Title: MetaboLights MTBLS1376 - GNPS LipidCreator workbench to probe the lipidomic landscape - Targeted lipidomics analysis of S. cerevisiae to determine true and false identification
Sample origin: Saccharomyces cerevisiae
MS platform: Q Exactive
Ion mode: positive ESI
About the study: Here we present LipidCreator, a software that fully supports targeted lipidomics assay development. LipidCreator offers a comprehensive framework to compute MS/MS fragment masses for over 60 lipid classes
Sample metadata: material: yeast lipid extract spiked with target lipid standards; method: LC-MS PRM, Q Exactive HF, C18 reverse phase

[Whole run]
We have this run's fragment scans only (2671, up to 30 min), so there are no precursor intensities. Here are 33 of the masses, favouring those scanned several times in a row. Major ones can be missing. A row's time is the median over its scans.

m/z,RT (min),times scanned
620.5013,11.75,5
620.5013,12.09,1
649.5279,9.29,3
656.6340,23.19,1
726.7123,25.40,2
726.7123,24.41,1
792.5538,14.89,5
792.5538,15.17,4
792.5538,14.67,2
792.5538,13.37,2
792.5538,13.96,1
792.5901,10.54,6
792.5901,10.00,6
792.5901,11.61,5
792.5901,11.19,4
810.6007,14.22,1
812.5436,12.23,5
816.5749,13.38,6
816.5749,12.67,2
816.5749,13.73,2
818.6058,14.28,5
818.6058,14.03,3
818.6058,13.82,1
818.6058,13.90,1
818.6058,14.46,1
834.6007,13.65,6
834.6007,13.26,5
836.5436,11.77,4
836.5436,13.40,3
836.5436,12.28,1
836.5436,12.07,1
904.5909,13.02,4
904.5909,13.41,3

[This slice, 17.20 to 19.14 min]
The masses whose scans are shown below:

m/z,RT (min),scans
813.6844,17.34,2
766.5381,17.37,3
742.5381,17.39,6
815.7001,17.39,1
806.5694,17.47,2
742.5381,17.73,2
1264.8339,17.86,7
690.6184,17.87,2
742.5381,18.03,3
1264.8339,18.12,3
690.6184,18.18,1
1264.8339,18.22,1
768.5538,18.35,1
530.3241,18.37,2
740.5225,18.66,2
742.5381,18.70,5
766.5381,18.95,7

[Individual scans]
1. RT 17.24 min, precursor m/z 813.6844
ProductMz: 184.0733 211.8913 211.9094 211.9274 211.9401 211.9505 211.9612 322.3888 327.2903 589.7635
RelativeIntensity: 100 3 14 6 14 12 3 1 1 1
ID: sphingomyelin; SM 42:2;O2; C47H93N2O6P; [M+H]+.
Assigned peaks: m/z 184.0733 C5H15NO4P+

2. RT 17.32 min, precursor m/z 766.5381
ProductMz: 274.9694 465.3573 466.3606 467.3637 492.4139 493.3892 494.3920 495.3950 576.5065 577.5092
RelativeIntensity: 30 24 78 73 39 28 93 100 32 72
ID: Best ion formula, uncertain: C43H77NO8P+.

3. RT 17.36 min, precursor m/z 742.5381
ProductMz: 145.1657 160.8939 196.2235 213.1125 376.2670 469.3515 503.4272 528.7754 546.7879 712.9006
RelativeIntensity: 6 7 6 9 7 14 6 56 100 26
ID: Best ion formula, uncertain: C41H77NO8P+. A better scan would help confirm this. Much of the strong signal is not assigned to this ion.

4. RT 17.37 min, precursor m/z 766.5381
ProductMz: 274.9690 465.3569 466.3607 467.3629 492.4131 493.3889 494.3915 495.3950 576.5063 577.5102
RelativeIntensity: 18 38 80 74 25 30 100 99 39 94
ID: Best ion formula, uncertain: C43H77NO8P+.

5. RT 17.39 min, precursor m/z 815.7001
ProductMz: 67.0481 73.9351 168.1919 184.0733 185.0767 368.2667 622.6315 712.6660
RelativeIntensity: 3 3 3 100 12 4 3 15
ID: sphingomyelin; SM 42:1;O2; C47H95N2O6P; [M+H]+. Sum composition; the individual chains are not resolved.
Assigned peaks: m/z 184.0733 C5H15NO4P+

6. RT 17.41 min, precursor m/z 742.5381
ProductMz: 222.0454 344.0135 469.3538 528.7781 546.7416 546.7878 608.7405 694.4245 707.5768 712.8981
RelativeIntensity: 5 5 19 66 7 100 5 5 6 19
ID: Best ion formula, uncertain: C41H77NO8P+. A better scan would help confirm this. Much of the strong signal is not assigned to this ion.

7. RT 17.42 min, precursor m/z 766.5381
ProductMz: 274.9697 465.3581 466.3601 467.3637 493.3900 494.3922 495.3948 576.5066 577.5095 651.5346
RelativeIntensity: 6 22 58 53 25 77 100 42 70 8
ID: Best ion formula, uncertain: C43H77NO8P+.

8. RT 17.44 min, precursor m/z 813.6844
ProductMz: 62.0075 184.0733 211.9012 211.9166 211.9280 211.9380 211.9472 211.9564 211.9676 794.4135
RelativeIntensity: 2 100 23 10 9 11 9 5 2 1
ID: Lipid: SM 42:2;O2 (C47H93N2O6P, [M+H]+).
Assigned peaks: m/z 184.0733 C5H15NO4P+

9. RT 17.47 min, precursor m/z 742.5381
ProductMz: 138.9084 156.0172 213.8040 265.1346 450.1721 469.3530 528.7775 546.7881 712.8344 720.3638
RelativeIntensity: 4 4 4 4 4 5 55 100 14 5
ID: Best ion formula, uncertain: C41H77NO8P+. A better scan would help confirm this. Much of the strong signal is not assigned to this ion.

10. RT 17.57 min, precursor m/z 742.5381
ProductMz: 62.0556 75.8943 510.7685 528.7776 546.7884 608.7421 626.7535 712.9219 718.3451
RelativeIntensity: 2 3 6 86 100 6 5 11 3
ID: Best ion formula, uncertain: C41H77NO8P+. A better scan would help confirm this. Much of the strong signal is not assigned to this ion.

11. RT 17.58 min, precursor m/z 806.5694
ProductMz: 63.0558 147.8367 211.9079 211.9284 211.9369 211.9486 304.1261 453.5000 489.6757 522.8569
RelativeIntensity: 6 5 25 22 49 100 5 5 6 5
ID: Best ion formula, uncertain: C46H81NO8P+. Much of the strong signal is not assigned to this ion.

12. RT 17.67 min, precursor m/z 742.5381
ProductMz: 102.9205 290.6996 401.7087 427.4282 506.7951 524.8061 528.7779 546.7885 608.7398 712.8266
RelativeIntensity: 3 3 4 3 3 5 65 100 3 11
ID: Best ion formula, uncertain: C41H77NO8P+. This spectrum alone may not be enough to confirm it. Much of the strong signal is not assigned to this ion.

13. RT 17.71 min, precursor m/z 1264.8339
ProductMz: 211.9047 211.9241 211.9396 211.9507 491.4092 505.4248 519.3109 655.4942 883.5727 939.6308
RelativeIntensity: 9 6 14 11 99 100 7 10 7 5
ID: A weak lead: CL 57:4, C66H120O17P2, [M+NH4]+. Confidence 0.62.
Assigned peaks: m/z 491.4092 C31H55O4+; m/z 505.4248 C32H57O4+; m/z 519.3109 C33H43O5+; m/z 883.5727 C48H84O12P+

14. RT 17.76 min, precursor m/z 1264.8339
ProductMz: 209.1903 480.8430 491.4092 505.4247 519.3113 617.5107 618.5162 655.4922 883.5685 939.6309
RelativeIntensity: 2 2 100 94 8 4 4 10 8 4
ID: A weak lead: CL 57:4, C66H120O17P2, [M+NH4]+. Confidence 0.62.
Assigned peaks: m/z 491.4092 C31H55O4+; m/z 505.4247 C32H57O4+; m/z 519.3113 C33H43O5+

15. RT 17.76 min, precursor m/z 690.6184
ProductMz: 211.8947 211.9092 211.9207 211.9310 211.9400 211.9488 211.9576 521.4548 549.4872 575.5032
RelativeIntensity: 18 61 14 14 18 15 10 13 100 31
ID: Likely inorganic or metal-containing ion. Confidence 0.80.

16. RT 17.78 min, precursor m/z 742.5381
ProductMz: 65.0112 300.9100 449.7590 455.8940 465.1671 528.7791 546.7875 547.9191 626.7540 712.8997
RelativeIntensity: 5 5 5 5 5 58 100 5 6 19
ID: Best ion formula, uncertain: C41H77NO8P+. A better scan would help confirm this. Much of the strong signal is not assigned to this ion.

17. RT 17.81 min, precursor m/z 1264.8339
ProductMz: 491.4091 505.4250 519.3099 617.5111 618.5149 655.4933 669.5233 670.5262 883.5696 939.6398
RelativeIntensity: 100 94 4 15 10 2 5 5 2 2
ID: A weak lead: CL 57:4, C66H120O17P2, [M+NH4]+. Confidence 0.62.
Assigned peaks: m/z 491.4091 C31H55O4+; m/z 505.4250 C32H57O4+

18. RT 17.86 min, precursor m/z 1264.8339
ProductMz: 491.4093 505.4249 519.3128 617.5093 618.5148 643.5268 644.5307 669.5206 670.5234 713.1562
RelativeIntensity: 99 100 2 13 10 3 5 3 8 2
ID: A weak lead: CL 57:4, C66H120O17P2, [M+NH4]+. Confidence 0.62.
Assigned peaks: m/z 491.4093 C31H55O4+; m/z 505.4249 C32H57O4+

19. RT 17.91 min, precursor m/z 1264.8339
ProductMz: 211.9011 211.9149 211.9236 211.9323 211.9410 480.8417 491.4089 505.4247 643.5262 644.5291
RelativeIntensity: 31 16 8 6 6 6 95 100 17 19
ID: A weak lead: CL 57:4, C66H120O17P2, [M+NH4]+. Confidence 0.61.
Assigned peaks: m/z 211.9149 C2NO7P2+; m/z 491.4089 C31H55O4+; m/z 505.4247 C32H57O4+

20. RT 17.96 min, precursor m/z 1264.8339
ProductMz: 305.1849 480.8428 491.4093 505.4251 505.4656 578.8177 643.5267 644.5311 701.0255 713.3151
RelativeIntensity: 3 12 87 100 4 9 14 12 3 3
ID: A weak lead: CL 57:4, C66H120O17P2, [M+NH4]+. Confidence 0.63.
Assigned peaks: m/z 491.4093 C31H55O4+; m/z 505.4251 C32H57O4+

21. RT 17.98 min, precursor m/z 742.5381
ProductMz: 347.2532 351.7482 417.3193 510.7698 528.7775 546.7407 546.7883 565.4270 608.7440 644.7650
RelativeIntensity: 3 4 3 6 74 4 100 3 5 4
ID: Best ion formula, uncertain: C41H77NO8P+. A better scan would help confirm this. Much of the strong signal is not assigned to this ion.

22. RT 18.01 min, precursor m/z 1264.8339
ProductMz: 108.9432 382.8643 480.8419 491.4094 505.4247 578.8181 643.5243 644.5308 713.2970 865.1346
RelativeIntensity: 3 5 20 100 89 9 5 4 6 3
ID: A weak lead: CL 57:4, C66H120O17P2, [M+NH4]+. Confidence 0.63.
Assigned peaks: m/z 491.4094 C31H55O4+; m/z 505.4247 C32H57O4+

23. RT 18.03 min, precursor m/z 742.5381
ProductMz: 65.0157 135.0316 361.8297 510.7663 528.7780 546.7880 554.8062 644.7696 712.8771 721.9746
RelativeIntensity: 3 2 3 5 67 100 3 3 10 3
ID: Best ion formula, uncertain: C41H77NO8P+. A better scan would help confirm this. Much of the strong signal is not assigned to this ion.

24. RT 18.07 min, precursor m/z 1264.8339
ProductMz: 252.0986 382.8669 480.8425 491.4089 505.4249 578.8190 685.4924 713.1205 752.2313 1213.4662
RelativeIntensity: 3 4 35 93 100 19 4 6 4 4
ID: A weak lead: CL 57:4, C66H120O17P2, [M+NH4]+. Confidence 0.63.
Assigned peaks: m/z 491.4089 C31H55O4+; m/z 505.4249 C32H57O4+

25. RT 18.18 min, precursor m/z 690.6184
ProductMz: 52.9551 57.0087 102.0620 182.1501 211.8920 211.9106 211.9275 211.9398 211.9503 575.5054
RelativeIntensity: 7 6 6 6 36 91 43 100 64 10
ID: Likely inorganic or metal-containing ion. Confidence 0.80.

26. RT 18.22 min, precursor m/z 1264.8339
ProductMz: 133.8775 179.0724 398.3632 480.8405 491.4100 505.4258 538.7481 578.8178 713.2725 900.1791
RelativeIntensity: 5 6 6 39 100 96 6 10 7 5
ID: A weak lead: CL 57:4, C66H120O17P2, [M+NH4]+. Confidence 0.62.
Assigned peaks: m/z 398.3632 C24H48NO3+; m/z 491.4100 C31H55O4+; m/z 505.4258 C32H57O4+

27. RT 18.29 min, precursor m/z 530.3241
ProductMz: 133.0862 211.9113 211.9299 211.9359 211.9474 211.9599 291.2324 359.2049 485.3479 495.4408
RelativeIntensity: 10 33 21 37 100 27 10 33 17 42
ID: Small ions: 133.0862 C6H13O3+. Formula: undetermined. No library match.

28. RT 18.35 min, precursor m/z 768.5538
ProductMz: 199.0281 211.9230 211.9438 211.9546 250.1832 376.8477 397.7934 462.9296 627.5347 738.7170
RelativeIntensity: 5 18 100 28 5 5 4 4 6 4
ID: Best ion formula, uncertain: C43H79NO8P+. Much of the strong signal is not assigned to this ion.

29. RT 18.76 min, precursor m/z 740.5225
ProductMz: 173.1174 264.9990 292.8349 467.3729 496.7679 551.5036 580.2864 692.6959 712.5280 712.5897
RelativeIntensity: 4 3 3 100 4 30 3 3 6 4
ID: A weak lead: PA 38:5, C41H71O8P, [M+NH4]+. Confidence 0.53.
Assigned peaks: m/z 173.1174 C9H17O3+; m/z 467.3729 C28H51O5+; m/z 551.5036 C35H67O4+; m/z 712.5280 C40H75NO7P+ (CO lost)

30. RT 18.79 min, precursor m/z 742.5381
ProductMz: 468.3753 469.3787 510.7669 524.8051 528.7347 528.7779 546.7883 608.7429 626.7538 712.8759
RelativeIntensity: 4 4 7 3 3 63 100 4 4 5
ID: Best ion formula, uncertain: C41H77NO8P+. This spectrum alone may not be enough to confirm it. Much of the strong signal is not assigned to this ion.

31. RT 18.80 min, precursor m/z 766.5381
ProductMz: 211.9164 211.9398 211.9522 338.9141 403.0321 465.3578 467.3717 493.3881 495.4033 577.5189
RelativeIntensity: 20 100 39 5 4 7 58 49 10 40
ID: Best ion formula, uncertain: C43H77NO8P+. Much of the strong signal is not assigned to this ion.

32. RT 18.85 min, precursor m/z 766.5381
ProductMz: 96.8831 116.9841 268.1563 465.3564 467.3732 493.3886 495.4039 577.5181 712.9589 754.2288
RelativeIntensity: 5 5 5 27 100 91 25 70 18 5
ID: A weak lead: PE 38:4;O, C43H78NO9P, [M+H-H2O]+. A better scan would help confirm this. Confidence 0.69.
Assigned peaks: m/z 467.3732 C28H51O5+; m/z 493.3886 C30H53O5+; m/z 495.4039 C30H55O5+; m/z 577.5181 C37H69O4+

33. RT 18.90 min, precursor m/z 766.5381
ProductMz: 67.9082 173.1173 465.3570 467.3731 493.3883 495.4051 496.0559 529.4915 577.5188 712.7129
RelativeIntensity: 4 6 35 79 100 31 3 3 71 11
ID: A weak lead: PE 38:4;O, C43H78NO9P, [M+H-H2O]+. A better scan would help confirm this. Confidence 0.69.
Assigned peaks: m/z 173.1173 C9H17O3+; m/z 465.3570 C28H49O5+; m/z 467.3731 C28H51O5+; m/z 493.3883 C30H53O5+; m/z 495.4051 C30H55O5+; m/z 577.5188 C37H69O4+

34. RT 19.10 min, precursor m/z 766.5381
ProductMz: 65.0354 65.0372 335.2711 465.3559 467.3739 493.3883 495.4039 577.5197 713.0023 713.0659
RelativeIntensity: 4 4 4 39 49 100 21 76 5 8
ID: A weak lead: PA 40:6, C43H73O8P, [M+NH4]+. A better scan would help confirm this. Confidence 0.69.
Assigned peaks: m/z 467.3739 C28H51O5+; m/z 493.3883 C30H53O5+; m/z 495.4039 C30H55O5+; m/z 577.5197 C37H69O4+

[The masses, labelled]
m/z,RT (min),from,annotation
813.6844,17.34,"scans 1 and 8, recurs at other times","SM 42:2;O2, C47H93N2O6P [M+H]+ (perhaps background, or a peak's tail)"
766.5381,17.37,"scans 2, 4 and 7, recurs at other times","tentatively C43H77NO8P+ (perhaps background, or a peak's tail)"
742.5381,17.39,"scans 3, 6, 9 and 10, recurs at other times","tentatively C41H77NO8P+ (the spectrum may be mixed) (perhaps background, or a peak's tail)"
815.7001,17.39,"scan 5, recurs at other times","SM 42:1;O2, C47H95N2O6P [M+H]+ (perhaps background, or a peak's tail)"
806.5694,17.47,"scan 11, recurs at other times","tentatively C46H81NO8P+ (the spectrum may be mixed) (perhaps background, or a peak's tail)"
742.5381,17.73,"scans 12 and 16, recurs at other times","tentatively C41H77NO8P+ (the spectrum may be mixed) (perhaps background, or a peak's tail)"
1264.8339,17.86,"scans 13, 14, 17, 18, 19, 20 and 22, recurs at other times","tentatively CL 57:4, C66H120O17P2 [M+NH4]+ (perhaps background, or a peak's tail)"
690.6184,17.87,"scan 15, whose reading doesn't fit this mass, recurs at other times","no label (perhaps background, or a peak's tail)"
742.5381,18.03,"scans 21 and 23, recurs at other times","tentatively C41H77NO8P+ (the spectrum may be mixed) (perhaps background, or a peak's tail)"
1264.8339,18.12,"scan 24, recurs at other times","tentatively CL 57:4, C66H120O17P2 [M+NH4]+ (perhaps background, or a peak's tail)"
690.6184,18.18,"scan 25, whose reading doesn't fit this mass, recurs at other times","no label (perhaps background, or a peak's tail)"
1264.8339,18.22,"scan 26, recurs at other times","tentatively CL 57:4, C66H120O17P2 [M+NH4]+ (perhaps background, or a peak's tail)"
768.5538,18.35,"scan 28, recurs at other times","tentatively C43H79NO8P+ (the spectrum may be mixed) (perhaps background, or a peak's tail)"
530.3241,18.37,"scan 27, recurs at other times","no label (perhaps background, or a peak's tail)"
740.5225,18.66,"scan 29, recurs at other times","tentatively PA 38:5, C41H71O8P [M+NH4]+ (perhaps background, or a peak's tail)"
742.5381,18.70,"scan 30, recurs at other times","tentatively C41H77NO8P+ (the spectrum may be mixed) (perhaps background, or a peak's tail)"
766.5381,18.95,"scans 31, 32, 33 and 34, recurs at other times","tentatively PE 38:4;O, C43H78NO9P [M+H-H2O]+ (perhaps background, or a peak's tail)"